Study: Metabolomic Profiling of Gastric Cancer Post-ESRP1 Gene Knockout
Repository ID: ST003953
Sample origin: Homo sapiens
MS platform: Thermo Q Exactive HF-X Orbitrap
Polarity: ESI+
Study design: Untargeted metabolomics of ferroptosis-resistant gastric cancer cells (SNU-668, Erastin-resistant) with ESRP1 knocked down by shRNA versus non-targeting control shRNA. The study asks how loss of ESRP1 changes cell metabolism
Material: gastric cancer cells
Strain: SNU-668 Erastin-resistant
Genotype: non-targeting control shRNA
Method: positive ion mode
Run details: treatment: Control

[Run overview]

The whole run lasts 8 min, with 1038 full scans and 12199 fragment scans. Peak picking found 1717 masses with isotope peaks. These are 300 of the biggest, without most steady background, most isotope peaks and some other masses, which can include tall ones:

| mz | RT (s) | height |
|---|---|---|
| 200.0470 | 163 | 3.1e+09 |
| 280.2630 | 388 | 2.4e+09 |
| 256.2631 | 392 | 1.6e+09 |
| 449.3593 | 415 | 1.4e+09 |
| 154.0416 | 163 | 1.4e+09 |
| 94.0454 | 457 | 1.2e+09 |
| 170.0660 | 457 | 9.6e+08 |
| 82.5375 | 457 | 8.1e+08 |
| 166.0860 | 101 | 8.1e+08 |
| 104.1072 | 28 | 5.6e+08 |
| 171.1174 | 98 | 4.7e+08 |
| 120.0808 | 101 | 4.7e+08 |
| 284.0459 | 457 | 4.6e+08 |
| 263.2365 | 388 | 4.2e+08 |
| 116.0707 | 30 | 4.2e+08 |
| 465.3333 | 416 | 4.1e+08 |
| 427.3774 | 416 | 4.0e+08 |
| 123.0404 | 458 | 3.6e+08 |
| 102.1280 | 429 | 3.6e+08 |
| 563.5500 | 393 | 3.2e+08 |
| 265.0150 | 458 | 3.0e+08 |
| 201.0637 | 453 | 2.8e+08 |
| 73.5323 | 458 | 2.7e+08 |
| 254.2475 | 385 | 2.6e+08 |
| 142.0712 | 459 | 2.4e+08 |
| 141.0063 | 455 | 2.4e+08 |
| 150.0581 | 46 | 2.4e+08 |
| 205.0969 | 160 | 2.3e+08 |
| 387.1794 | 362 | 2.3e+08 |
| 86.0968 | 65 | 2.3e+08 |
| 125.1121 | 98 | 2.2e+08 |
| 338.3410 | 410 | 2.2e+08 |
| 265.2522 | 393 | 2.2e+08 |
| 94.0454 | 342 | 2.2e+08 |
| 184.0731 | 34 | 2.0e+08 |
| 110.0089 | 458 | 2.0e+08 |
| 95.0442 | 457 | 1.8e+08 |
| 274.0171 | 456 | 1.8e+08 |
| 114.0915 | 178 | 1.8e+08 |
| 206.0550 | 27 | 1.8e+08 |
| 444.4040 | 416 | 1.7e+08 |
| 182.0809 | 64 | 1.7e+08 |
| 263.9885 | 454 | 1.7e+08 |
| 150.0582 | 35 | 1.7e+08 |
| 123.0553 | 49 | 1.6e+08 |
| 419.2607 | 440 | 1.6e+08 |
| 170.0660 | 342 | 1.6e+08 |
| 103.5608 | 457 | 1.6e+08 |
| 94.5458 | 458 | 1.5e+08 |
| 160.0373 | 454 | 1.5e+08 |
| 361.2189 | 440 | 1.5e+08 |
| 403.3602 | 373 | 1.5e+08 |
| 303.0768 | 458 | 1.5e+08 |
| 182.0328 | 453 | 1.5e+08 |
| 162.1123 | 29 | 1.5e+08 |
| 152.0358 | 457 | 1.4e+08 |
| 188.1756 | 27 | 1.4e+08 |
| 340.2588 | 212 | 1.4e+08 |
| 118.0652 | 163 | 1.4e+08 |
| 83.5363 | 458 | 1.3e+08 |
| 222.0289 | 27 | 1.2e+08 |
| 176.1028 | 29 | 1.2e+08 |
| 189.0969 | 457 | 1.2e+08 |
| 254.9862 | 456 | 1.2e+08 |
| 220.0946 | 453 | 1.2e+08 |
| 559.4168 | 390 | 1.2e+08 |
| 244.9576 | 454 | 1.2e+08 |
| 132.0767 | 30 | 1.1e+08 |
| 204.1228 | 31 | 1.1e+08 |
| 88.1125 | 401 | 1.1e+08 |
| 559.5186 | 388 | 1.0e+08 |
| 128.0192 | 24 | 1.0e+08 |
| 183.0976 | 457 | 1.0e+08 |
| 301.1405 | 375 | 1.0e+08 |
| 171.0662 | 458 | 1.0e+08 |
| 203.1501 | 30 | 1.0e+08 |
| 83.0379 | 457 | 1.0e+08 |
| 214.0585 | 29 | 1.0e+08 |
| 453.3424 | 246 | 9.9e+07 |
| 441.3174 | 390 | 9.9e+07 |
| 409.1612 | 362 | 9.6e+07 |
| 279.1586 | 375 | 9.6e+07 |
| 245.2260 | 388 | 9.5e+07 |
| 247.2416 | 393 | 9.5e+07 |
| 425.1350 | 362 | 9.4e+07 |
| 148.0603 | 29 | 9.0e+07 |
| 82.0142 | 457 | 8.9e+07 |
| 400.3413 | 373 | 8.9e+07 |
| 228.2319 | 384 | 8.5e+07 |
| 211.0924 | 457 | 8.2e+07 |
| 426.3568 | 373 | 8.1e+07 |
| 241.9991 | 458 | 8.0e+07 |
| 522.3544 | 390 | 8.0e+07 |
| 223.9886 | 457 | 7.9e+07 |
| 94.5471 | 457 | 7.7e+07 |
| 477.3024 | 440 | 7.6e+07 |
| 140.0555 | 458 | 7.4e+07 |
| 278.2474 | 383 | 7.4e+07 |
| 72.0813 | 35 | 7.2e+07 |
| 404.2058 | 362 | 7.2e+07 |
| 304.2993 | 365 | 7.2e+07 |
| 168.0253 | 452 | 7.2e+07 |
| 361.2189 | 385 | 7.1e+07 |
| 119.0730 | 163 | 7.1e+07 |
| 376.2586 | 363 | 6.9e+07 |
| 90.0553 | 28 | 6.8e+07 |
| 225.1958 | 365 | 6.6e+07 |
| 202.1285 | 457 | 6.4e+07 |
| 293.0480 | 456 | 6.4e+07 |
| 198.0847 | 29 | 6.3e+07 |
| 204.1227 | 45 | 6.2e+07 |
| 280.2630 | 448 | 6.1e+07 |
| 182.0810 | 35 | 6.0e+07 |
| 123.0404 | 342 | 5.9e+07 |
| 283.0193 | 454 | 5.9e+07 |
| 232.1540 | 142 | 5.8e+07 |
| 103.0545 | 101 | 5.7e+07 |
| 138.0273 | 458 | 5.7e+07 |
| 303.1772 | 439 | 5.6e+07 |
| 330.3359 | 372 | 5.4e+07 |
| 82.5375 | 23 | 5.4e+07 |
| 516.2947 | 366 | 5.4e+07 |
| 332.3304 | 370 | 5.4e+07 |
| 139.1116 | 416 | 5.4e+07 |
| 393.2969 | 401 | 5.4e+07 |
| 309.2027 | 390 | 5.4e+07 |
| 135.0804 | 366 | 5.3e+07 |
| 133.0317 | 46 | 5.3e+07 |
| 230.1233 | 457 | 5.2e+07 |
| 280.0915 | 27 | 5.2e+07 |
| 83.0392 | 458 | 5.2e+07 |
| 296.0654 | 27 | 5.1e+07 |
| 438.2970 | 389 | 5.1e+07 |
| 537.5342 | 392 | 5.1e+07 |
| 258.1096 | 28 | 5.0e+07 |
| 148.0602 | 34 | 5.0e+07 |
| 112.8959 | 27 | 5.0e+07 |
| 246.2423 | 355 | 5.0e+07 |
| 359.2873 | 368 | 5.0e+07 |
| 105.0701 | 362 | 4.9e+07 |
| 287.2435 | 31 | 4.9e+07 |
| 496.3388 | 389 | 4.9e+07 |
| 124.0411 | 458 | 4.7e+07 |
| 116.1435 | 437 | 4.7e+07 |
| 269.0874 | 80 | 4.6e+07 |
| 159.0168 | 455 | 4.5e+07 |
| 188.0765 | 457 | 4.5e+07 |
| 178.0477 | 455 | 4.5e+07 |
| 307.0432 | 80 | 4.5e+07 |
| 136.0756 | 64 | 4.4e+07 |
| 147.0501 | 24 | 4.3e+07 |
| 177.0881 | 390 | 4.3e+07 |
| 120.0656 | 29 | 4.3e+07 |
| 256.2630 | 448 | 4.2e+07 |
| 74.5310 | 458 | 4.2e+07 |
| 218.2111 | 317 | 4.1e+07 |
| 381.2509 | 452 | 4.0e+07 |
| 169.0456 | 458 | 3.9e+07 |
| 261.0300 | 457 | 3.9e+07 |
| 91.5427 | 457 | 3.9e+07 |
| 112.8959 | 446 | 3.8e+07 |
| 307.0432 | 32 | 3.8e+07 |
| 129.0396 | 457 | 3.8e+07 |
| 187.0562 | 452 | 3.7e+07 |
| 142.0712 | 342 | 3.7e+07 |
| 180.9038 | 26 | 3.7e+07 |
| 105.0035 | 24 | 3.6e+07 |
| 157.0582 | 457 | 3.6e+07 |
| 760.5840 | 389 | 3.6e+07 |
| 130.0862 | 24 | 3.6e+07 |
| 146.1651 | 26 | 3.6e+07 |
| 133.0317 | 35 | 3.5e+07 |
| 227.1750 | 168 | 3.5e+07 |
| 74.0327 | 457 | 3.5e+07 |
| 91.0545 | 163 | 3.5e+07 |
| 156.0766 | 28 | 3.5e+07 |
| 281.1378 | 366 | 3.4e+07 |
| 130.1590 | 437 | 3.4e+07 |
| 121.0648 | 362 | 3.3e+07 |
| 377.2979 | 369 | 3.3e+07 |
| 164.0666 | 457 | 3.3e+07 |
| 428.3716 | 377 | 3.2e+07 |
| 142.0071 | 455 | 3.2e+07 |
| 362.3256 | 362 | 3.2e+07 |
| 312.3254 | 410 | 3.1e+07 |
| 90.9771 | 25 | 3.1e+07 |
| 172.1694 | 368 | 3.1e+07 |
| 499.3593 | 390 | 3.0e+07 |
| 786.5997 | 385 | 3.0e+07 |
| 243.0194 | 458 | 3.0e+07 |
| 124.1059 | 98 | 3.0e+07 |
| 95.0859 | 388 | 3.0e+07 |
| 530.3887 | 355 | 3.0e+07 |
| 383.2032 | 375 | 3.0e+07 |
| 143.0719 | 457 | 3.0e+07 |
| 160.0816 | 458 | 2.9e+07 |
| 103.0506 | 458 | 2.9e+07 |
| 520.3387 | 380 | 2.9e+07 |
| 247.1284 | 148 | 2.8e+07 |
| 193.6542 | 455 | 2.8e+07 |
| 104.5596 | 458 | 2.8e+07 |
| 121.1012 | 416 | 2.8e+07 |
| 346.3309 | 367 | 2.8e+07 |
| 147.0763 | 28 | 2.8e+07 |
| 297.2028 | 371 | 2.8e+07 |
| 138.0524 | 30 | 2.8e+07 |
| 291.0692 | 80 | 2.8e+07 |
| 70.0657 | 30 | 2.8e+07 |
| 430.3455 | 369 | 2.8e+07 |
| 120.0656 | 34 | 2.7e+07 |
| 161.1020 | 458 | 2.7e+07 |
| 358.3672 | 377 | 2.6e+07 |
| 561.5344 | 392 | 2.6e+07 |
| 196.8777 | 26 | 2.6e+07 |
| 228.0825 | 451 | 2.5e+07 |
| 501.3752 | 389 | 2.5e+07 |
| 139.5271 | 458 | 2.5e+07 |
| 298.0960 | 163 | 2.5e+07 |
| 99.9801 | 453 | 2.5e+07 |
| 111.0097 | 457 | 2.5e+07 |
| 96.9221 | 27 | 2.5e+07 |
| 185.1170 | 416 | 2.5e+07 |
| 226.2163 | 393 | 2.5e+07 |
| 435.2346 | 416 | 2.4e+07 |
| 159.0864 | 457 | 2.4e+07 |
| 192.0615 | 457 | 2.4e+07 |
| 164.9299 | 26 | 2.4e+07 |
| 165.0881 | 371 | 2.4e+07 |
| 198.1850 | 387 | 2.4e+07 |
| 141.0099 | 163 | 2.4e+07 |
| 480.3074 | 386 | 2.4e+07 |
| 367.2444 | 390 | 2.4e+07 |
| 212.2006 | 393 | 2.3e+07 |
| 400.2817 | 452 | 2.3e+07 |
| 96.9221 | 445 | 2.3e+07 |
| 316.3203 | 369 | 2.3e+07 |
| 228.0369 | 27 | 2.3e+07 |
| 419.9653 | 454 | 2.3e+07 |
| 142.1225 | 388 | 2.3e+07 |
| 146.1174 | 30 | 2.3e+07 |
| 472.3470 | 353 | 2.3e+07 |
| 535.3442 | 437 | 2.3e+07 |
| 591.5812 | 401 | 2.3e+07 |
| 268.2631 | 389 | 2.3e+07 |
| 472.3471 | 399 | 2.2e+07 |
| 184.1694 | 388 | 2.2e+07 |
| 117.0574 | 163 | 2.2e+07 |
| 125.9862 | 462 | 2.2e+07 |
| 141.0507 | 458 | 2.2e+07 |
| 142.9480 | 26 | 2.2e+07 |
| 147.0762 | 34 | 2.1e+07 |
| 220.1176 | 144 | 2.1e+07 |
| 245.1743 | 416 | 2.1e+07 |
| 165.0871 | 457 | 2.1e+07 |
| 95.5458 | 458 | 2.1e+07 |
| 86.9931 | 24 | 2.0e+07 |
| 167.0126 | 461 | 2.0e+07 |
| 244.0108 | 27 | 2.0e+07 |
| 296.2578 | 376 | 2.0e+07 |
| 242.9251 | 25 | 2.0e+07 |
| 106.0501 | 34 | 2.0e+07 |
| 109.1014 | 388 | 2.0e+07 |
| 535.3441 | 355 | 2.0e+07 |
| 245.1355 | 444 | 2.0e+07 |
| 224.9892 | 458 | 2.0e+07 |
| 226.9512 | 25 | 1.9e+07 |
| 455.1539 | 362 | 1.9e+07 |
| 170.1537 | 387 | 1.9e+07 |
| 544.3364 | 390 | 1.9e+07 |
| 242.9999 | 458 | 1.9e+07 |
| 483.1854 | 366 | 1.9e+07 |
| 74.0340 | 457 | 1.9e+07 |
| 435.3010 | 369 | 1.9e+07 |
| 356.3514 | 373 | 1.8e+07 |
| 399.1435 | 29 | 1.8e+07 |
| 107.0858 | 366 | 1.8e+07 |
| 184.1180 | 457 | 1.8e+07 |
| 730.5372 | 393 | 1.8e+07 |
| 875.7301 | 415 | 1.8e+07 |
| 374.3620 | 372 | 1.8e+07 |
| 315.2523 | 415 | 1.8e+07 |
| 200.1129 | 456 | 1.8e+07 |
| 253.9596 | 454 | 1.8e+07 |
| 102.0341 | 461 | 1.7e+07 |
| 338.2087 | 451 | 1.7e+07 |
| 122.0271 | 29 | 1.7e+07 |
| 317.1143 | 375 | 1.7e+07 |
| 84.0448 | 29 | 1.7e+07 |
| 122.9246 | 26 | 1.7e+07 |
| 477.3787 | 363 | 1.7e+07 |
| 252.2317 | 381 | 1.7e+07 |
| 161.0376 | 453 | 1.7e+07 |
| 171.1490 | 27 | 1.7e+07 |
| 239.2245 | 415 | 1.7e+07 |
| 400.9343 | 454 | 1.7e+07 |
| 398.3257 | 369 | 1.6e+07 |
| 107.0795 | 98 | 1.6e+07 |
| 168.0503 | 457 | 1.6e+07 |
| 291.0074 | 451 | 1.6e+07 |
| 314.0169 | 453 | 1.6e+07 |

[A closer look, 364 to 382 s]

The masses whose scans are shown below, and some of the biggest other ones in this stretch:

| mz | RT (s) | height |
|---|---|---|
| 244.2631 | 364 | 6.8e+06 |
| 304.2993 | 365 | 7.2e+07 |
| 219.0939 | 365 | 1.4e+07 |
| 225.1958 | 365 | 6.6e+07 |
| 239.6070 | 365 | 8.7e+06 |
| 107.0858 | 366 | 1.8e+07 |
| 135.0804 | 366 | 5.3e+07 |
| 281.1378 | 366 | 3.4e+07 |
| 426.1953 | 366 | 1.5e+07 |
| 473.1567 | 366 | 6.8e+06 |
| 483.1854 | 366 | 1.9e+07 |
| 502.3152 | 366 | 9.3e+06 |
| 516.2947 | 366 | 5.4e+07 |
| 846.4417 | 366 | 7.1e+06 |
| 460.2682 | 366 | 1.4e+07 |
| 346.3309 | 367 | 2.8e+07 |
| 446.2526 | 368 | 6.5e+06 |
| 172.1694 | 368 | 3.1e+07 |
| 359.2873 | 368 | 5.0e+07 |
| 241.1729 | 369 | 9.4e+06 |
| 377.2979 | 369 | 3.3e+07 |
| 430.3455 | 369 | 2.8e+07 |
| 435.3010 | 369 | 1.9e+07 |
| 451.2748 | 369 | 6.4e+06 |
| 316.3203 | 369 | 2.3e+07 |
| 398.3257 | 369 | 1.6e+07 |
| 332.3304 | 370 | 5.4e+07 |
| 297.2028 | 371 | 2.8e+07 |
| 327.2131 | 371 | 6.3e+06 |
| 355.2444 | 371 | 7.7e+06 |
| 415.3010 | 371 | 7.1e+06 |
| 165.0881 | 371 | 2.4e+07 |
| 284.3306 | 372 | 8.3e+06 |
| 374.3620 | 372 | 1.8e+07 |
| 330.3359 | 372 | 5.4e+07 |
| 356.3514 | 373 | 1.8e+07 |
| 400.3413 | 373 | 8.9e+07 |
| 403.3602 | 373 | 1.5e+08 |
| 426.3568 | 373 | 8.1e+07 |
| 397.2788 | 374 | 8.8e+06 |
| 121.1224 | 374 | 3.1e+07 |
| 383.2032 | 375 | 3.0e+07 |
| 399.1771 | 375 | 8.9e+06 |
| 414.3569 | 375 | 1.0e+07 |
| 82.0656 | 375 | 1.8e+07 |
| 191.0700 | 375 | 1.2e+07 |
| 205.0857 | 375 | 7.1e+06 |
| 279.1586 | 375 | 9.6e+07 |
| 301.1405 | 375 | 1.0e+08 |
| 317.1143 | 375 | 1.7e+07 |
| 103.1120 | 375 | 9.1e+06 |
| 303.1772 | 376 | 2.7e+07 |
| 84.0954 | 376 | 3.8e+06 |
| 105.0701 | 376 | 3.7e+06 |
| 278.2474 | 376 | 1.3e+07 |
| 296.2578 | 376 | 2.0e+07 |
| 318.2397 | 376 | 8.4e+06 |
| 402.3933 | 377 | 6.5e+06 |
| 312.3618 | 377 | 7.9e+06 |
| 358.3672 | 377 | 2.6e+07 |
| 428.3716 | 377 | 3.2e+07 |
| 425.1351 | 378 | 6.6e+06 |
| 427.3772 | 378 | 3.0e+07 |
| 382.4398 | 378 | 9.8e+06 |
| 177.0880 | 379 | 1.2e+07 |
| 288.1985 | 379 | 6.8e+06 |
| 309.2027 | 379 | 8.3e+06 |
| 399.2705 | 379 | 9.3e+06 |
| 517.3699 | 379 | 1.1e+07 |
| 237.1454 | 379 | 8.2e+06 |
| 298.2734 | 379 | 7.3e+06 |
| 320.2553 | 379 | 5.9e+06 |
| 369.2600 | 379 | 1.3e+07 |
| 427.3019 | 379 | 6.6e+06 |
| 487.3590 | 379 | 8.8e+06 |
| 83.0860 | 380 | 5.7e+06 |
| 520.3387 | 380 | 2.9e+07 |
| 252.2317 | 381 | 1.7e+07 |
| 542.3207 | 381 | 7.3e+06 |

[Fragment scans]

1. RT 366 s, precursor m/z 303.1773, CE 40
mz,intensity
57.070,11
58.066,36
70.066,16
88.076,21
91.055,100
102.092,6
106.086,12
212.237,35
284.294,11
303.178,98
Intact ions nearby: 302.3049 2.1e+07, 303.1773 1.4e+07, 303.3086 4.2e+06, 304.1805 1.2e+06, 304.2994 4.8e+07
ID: Low-mass fragments fit 106.086 C4H12NO2+, 102.092 C5H12NO+, 91.055 C7H7+, 88.076 C4H10NO+, 70.066 C4H8N+, 58.066 C3H8N+, 57.070 C4H9+.

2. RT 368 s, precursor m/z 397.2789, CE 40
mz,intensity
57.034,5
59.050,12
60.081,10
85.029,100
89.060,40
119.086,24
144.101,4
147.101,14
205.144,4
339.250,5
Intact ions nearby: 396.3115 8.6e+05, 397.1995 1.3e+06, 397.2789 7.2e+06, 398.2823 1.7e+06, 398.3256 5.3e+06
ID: Tentative composition C19H41O8+.
Annotated peaks: 205.144 C10H21O4+; 147.101 C7H15O3+; 119.086 C9H11+; 89.060 C4H9O2+; 85.029 C4H5O2+; 59.050 C3H7O+; 57.034 C3H5O+
Ranked candidates for C19H40O8 [M+H]+: CC(CO)OCC(C)OCC(C)OCC(C)OCC(C)OCCOCCO (in silico) 0.07; COCC(O)COC(C)COC(C)COC(C)COC(C)COC(C)CO 0.05; other 0.88

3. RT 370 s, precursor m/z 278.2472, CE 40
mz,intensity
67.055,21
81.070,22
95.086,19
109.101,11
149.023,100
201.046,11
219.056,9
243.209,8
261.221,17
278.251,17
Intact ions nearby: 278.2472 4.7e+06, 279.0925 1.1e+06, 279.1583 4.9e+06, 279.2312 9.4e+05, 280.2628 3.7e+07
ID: Tentative composition C18H32NO+. Some main peaks are unassigned, so the spectrum may be mixed.

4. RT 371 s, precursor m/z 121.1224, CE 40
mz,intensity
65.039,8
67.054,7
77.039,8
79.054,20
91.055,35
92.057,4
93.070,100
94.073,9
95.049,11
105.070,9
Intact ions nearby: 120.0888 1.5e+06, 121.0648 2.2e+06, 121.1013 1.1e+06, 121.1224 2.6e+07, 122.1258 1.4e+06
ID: Not annotated.

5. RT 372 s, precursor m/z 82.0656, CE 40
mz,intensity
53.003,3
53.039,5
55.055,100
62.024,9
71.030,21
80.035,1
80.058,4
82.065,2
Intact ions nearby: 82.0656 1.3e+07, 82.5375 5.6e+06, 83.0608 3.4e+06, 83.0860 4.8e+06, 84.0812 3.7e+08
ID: Tentative composition C5H8N+.
Annotated peaks: 55.055 C4H7+; 53.039 C4H5+

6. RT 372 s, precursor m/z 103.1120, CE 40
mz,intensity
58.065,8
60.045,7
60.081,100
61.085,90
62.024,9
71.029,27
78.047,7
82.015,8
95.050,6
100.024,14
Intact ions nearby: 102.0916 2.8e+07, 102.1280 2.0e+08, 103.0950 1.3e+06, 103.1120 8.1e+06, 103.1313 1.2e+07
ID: Low-mass fragments fit 60.081 C3H10N+, 58.065 C3H8N+. The spectrum may be mixed.

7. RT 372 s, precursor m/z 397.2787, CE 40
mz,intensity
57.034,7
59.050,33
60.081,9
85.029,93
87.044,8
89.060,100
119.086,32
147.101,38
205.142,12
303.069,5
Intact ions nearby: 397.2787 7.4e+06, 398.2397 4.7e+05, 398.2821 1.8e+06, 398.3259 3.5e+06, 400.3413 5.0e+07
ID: Tentative composition C19H41O8+.
Annotated peaks: 147.101 C7H15O3+; 119.086 C9H11+; 89.060 C4H9O2+; 87.044 C4H7O2+; 85.029 C4H5O2+; 59.050 C3H7O+; 57.034 C3H5O+
Ranked candidates for C19H40O8 [M+H]+: CC(CO)OCC(C)OCC(C)OCC(C)OCC(C)OCCOCCO (in silico) 0.07; COCC(O)COC(C)COC(C)COC(C)COC(C)COC(C)CO 0.05; other 0.88

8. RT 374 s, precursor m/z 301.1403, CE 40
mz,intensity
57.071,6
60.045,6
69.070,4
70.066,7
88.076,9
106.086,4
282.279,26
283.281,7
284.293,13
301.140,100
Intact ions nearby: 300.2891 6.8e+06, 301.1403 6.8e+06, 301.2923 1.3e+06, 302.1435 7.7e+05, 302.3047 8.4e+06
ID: Low-mass fragments fit 106.086 C4H12NO2+, 88.076 C4H10NO+, 69.070 C5H9+, 60.045 C2H6NO+.

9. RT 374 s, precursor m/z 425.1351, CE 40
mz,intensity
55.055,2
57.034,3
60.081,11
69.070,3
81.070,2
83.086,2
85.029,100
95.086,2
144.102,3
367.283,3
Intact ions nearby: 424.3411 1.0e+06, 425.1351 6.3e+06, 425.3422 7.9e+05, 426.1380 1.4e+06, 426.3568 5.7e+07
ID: [M+K]+ of C22H26O6; best candidate, uncertain: Cc1ccc(C2OC3COC(c4ccc(C)cc4)OC3C(C(O)CO)O2)cc1. This ion alone may not settle the call.
Annotated peaks: 85.029 C4H5O2+

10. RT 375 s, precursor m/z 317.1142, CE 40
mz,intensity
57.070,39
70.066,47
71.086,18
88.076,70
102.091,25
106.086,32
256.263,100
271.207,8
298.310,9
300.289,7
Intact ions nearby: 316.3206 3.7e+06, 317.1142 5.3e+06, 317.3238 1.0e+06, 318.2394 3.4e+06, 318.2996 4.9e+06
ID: Low-mass fragments fit 106.086 C4H12NO2+, 102.091 C5H12NO+, 88.076 C4H10NO+, 71.086 C5H11+, 70.066 C4H8N+, 57.070 C4H9+.

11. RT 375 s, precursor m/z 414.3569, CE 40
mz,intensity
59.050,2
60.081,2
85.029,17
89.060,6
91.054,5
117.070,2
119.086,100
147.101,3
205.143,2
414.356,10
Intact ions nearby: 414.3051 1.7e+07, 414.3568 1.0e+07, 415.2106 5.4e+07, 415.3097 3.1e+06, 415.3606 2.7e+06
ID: Tentative composition C24H48NO4+. The spectrum may be mixed.
Annotated peaks: 414.356 C24H48NO4+ precursor; 119.086 C9H11+; 91.054 C7H7+; 85.029 C4H5O2+

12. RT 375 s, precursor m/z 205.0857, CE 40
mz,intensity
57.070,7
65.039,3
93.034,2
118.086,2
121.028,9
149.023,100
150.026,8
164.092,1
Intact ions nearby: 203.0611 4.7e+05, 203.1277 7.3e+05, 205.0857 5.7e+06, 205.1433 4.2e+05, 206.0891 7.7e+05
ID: Likely Monobutyl phthalate, CCCCOC(=O)c1ccccc1C(=O)O (C12H14O4, [M+H-H2O]+).
Annotated peaks: 149.023 C8H5O3+; 121.028 C7H5O2+; 57.070 C4H9+
Ranked candidates for C12H14O4 [M+H-H2O]+: Monobutyl phthalate, CCCCOC(=O)c1ccccc1C(=O)O 0.82; other 0.18

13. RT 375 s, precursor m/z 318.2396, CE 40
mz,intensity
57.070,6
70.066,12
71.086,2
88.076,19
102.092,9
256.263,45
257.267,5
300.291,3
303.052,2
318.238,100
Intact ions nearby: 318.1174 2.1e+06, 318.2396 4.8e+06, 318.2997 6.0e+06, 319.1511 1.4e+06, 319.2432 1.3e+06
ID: Low-mass fragments fit 102.092 C5H12NO+, 88.076 C4H10NO+, 70.066 C4H8N+, 57.070 C4H9+. The spectrum may be mixed.

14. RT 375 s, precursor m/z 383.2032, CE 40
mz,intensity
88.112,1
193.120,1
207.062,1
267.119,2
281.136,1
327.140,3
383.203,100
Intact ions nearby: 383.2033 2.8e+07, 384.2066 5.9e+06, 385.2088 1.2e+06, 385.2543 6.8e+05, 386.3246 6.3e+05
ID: The ion is C18H32NaO7+.

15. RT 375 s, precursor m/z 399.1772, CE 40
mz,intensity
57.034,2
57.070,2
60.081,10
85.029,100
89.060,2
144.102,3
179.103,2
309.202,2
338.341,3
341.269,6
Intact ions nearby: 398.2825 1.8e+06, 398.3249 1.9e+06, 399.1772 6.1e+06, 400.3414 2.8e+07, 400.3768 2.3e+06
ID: Likely Tributyl citrate, CCCCOC(=O)CC(O)(CC(=O)OCCCC)C(=O)OCCCC (C18H32O7, [M+K]+). This ion alone may not settle the call.
Annotated peaks: 85.029 C4H5O2+

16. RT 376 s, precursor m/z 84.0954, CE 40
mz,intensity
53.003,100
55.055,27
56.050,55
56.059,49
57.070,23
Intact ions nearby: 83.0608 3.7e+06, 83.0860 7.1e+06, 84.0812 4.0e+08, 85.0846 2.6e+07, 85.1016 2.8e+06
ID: Not annotated. The spectrum may be mixed.

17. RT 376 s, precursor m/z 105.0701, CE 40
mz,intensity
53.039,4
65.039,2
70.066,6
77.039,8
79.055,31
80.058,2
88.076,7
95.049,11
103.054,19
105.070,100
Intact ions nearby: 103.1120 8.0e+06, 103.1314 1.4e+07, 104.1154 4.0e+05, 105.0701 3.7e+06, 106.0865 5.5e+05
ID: Precursor loses C2H4 to 77.039. Low-mass fragments fit 103.054 C8H7+, 79.055 C6H7+, 77.039 C6H5+, 65.039 C5H5+, 53.039 C4H5+.

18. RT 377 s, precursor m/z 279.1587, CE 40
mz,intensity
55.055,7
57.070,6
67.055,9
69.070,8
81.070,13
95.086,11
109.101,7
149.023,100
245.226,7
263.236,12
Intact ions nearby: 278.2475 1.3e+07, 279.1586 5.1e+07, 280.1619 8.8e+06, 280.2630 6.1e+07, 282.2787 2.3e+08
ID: Tentative: Dibutyl phthalate (C16H22O4, [M+H]+), CCCCOC(=O)c1ccccc1C(=O)OCCCC, or a close isomer.
Annotated peaks: 149.023 C8H5O3+; 109.101 C8H13+; 95.086 C7H11+; 81.070 C6H9+; 69.070 C5H9+; 67.055 C5H7+; 55.055 C4H7+

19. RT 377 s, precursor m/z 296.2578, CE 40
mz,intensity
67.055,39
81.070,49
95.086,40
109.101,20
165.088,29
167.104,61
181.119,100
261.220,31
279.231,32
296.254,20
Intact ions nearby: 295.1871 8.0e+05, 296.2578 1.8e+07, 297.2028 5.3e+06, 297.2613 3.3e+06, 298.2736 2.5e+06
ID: The ion is C18H34NO2+.
Annotated peaks: 279.231 C18H31O2+; 109.101 C8H13+; 95.086 C7H11+; 81.070 C6H9+; 67.055 C5H7+

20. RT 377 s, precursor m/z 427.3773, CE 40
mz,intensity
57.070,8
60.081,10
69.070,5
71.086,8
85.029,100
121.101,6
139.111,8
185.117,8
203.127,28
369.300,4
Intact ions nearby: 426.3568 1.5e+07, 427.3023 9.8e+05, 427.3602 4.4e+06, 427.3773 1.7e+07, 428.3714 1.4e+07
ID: Tentative composition C26H51O4+. This ion alone may not settle the call.
Annotated peaks: 369.300 C22H41O4+; 203.127 C10H19O4+; 185.117 C10H17O3+; 139.111 C9H15O+; 121.101 C9H13+; 85.029 C4H5O2+; 71.086 C5H11+; 69.070 C5H9+; 57.070 C4H9+

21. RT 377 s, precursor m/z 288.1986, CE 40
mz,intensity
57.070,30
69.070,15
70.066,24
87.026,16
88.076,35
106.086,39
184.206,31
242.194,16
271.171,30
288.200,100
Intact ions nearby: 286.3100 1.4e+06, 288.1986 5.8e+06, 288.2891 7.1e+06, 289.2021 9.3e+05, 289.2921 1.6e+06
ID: [M+H]+ of C15H29NO2S; a weak lead is 2-undecyl-1,3-thiazolidine-4-carboxylic Acid, CCCCCCCCCCCC1NC(C(=O)O)CS1 or something close to it. The spectrum may be mixed.
Annotated peaks: 288.200 C15H30NO2S+ precursor; 242.194 C14H28NS+; 184.206 C12H26N+; 106.086 C4H12NO2+; 88.076 C4H10NO+; 87.026 C4H7S+; 70.066 C4H8N+; 69.070 C5H9+; 57.070 C4H9+

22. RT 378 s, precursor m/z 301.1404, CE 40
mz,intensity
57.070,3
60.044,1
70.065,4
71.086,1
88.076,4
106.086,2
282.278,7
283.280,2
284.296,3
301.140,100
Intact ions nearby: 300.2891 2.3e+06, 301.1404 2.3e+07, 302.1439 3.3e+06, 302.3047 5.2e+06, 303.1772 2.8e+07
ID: Elutes with scan 18, and together they fit one molecule, C16H22O4, as [M+H]+ there and [M+Na]+ here. Going by this scan only: Low-mass fragments fit 106.086 C4H12NO2+, 88.076 C4H10NO+, 71.086 C5H11+, 70.065 C4H8N+, 60.044 C2H6NO+, 57.070 C4H9+.

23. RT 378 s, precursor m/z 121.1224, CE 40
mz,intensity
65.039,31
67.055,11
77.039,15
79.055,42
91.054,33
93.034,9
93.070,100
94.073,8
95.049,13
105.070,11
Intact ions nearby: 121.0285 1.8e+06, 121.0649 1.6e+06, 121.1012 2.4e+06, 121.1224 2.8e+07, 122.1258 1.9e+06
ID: Unknown.

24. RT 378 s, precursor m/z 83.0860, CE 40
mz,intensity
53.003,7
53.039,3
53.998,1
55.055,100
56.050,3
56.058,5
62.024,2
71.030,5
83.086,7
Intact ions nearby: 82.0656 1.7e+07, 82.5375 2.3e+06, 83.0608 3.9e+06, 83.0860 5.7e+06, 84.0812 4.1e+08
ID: Precursor loses C2H4 to 55.055. Low-mass fragments fit 55.055 C4H7+. The spectrum may be mixed.

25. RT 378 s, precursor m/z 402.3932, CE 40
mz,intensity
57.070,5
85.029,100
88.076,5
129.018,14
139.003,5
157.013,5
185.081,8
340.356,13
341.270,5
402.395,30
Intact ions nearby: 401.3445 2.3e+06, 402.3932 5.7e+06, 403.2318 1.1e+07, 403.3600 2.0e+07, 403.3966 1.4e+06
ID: Tentative composition C24H52NO3+. This spectrum alone may not be enough to confirm it.
Annotated peaks: 402.395 C24H52NO3+ precursor; 340.356 C22H46NO+; 88.076 C4H10NO+; 85.029 C4H5O2+; 57.070 C4H9+

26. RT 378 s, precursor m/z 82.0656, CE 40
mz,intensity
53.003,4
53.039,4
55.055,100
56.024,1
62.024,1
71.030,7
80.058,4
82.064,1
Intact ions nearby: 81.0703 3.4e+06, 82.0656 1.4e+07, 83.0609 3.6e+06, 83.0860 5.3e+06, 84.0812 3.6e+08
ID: Tentative composition C5H8N+.
Annotated peaks: 55.055 C4H7+

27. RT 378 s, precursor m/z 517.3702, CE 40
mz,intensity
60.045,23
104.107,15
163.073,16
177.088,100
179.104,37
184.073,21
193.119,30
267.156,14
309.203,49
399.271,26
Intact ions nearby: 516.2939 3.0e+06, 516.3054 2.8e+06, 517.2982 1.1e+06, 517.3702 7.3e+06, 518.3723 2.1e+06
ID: Low-mass fragments fit 104.107 C5H14NO+, 60.045 C2H6NO+.

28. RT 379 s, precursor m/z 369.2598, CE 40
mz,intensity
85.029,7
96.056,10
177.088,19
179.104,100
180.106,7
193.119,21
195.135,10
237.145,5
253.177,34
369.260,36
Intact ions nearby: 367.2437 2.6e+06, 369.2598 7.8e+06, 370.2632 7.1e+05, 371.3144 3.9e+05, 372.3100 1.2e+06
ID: Candidate ion formulas, none certain: C17H33N6O3+, score 0.18. Low-mass fragments fit 96.056 C4H6N3+, 85.029 C4H5O2+.

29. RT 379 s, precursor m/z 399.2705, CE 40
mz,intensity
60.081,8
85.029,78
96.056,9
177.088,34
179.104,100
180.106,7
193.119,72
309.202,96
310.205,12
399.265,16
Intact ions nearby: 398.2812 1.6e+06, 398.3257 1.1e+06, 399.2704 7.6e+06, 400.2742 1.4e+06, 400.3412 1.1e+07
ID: Low-mass fragments fit 96.056 C4H6N3+, 85.029 C4H5O2+, 60.081 C3H10N+.

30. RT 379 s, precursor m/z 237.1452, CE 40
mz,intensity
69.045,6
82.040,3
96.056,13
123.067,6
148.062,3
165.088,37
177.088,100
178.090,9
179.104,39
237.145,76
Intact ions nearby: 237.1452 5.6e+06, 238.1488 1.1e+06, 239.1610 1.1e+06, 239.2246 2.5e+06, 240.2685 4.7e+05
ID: Candidate ion formulas, none certain: C10H17N6O+, score 0.37. Low-mass fragments fit 123.067 C5H7N4+, 96.056 C4H6N3+.

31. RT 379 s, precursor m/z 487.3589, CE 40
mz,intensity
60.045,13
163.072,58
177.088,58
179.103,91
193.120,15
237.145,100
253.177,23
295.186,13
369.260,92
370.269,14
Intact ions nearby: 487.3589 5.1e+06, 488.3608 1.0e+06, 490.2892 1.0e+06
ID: Low-mass fragments fit 60.045 C2H6NO+.

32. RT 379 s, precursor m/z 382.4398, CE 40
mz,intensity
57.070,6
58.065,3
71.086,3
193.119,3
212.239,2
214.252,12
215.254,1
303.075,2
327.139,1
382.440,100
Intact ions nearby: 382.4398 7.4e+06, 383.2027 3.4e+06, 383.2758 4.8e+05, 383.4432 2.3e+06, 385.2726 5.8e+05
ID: Likely formula C26H56N ([M]+, ion C26H56N+).
Annotated peaks: 382.440 C26H56N+ precursor; 214.252 C14H32N+; 71.086 C5H11+; 58.065 C3H8N+; 57.070 C4H9+

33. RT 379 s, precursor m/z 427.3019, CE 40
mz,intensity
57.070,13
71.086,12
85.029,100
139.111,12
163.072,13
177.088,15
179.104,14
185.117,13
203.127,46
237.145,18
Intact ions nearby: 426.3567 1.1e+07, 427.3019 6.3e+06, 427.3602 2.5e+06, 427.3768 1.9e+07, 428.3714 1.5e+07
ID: Low-mass fragments fit 139.111 C9H15O+, 85.029 C4H5O2+, 71.086 C5H11+, 57.070 C4H9+. The spectrum may be mixed.

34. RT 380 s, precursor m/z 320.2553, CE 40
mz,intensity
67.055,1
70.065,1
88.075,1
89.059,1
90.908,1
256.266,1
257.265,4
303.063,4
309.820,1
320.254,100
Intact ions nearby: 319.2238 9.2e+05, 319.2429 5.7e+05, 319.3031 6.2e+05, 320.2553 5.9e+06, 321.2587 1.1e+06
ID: Low-mass fragments fit 89.059 C4H9O2+, 88.075 C4H10NO+, 70.065 C4H8N+, 67.055 C5H7+.

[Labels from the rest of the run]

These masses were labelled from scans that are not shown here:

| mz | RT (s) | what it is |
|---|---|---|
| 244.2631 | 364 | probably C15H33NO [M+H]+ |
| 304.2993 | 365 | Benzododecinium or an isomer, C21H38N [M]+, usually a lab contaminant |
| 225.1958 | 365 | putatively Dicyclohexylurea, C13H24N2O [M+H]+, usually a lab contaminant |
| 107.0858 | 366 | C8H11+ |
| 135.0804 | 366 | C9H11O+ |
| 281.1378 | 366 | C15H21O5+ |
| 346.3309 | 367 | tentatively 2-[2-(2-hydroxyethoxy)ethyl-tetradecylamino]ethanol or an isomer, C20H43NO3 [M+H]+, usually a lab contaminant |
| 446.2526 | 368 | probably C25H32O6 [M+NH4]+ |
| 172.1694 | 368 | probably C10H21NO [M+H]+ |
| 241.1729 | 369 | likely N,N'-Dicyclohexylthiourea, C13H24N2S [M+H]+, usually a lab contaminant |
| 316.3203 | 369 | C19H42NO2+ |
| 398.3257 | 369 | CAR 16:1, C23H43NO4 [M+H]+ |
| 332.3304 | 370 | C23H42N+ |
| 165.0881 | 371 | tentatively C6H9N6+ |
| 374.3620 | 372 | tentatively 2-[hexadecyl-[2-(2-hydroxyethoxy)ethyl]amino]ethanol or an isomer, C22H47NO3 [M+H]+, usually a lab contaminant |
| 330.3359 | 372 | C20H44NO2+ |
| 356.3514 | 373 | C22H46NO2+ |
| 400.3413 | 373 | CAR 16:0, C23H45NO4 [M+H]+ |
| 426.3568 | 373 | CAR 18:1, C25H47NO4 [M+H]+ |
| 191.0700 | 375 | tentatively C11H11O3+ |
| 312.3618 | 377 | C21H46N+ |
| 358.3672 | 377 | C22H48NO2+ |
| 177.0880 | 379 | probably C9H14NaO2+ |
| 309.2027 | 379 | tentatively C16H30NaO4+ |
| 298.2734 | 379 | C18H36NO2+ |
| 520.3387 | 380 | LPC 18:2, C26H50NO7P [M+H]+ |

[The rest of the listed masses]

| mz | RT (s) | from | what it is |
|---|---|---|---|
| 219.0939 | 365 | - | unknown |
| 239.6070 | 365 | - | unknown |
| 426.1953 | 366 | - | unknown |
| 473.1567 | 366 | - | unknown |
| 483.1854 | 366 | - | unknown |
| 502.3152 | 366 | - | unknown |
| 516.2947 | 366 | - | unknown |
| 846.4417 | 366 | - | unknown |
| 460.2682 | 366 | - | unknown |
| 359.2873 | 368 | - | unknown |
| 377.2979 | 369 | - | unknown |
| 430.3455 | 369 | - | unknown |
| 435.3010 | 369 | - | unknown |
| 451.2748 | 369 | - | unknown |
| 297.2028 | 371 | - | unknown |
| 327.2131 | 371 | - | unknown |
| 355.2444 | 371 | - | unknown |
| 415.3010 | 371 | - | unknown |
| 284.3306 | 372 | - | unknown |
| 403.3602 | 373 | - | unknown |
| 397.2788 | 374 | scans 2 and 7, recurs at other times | tentatively C19H41O8+ (perhaps background, or a peak's tail) |
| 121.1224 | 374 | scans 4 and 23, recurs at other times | unknown (perhaps background, or a peak's tail) |
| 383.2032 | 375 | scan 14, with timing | probably [M+Na]+ of the molecule that gives 399.1771 (likely Tributyl citrate), usually a lab contaminant |
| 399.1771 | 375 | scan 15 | likely Tributyl citrate, C18H32O7 [M+K]+, usually a lab contaminant |
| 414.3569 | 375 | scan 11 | tentatively C24H48NO4+ (the spectrum may be mixed) |
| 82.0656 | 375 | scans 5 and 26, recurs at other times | tentatively C5H8N+ (perhaps background, or a peak's tail) |
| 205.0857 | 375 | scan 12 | likely Monobutyl phthalate, C12H14O4 [M+H-H2O]+, usually a lab contaminant |
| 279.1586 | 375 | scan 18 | tentatively Dibutyl phthalate or an isomer, C16H22O4 [M+H]+, usually a lab contaminant |
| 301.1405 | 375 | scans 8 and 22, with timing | probably [M+Na]+ of the molecule that gives 279.1586 (tentatively Dibutyl phthalate or an isomer), usually a lab contaminant |
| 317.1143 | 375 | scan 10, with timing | probably [M+K]+ of the molecule that gives 279.1586 (tentatively Dibutyl phthalate or an isomer), usually a lab contaminant |
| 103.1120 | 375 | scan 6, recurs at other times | unknown (perhaps background, or a peak's tail) |
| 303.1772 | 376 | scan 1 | unknown |
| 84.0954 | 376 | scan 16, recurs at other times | unknown (perhaps background, or a peak's tail) |
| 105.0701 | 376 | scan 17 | unknown |
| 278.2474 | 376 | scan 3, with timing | probably [M+H-H2O]+ of the molecule that gives 296.2578 (C18H33NO2) |
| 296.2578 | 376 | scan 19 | C18H34NO2+, which with 318.2397 and 278.2474 fits [M+H]+ of C18H33NO2 |
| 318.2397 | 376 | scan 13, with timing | probably [M+Na]+ of the molecule that gives 296.2578 (C18H33NO2) |
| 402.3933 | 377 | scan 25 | tentatively C24H52NO3+ |
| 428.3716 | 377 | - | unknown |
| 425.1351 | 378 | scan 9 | tentatively Cc1ccc(C2OC3COC(c4ccc(C)cc4)OC3C(C(O)CO)O2)cc1, C22H26O6 [M+K]+ |
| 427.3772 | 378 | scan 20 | tentatively C26H51O4+ |
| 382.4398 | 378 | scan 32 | probably C26H56N [M]+ |
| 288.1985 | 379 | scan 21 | tentatively 2-undecyl-1,3-thiazolidine-4-carboxylic Acid or an isomer, C15H29NO2S [M+H]+ (the spectrum may be mixed) |
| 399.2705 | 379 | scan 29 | unknown |
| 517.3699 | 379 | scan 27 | unknown |
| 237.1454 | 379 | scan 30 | unknown |
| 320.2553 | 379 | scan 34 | unknown |
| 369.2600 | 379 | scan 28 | unknown |
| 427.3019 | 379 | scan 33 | unknown |
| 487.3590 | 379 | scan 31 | unknown |
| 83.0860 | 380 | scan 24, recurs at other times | unknown (perhaps background, or a peak's tail) |
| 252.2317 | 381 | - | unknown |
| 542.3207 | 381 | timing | probably [M+Na]+ of the molecule that gives 520.3387 (LPC 18:2) |

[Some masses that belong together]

- At 375 s, 2 masses probably come from one molecule, likely Tributyl citrate (C18H32O7), usually a lab contaminant: 399.1771 [M+K]+ and 383.2032 [M+Na]+.
- At 375 s, 3 masses probably come from one molecule, tentatively Dibutyl phthalate or an isomer (C16H22O4), usually a lab contaminant: 279.1586 [M+H]+, 301.1405 [M+Na]+ and 317.1143 [M+K]+.
- At 376 s, 3 masses probably come from one molecule, C18H33NO2: 296.2578 [M+H]+, 318.2397 [M+Na]+ and 278.2474 [M+H-H2O]+.
- At 380 s, 2 masses probably come from one molecule, LPC 18:2 (C26H50NO7P): 520.3387 [M+H]+ and 542.3207 [M+Na]+.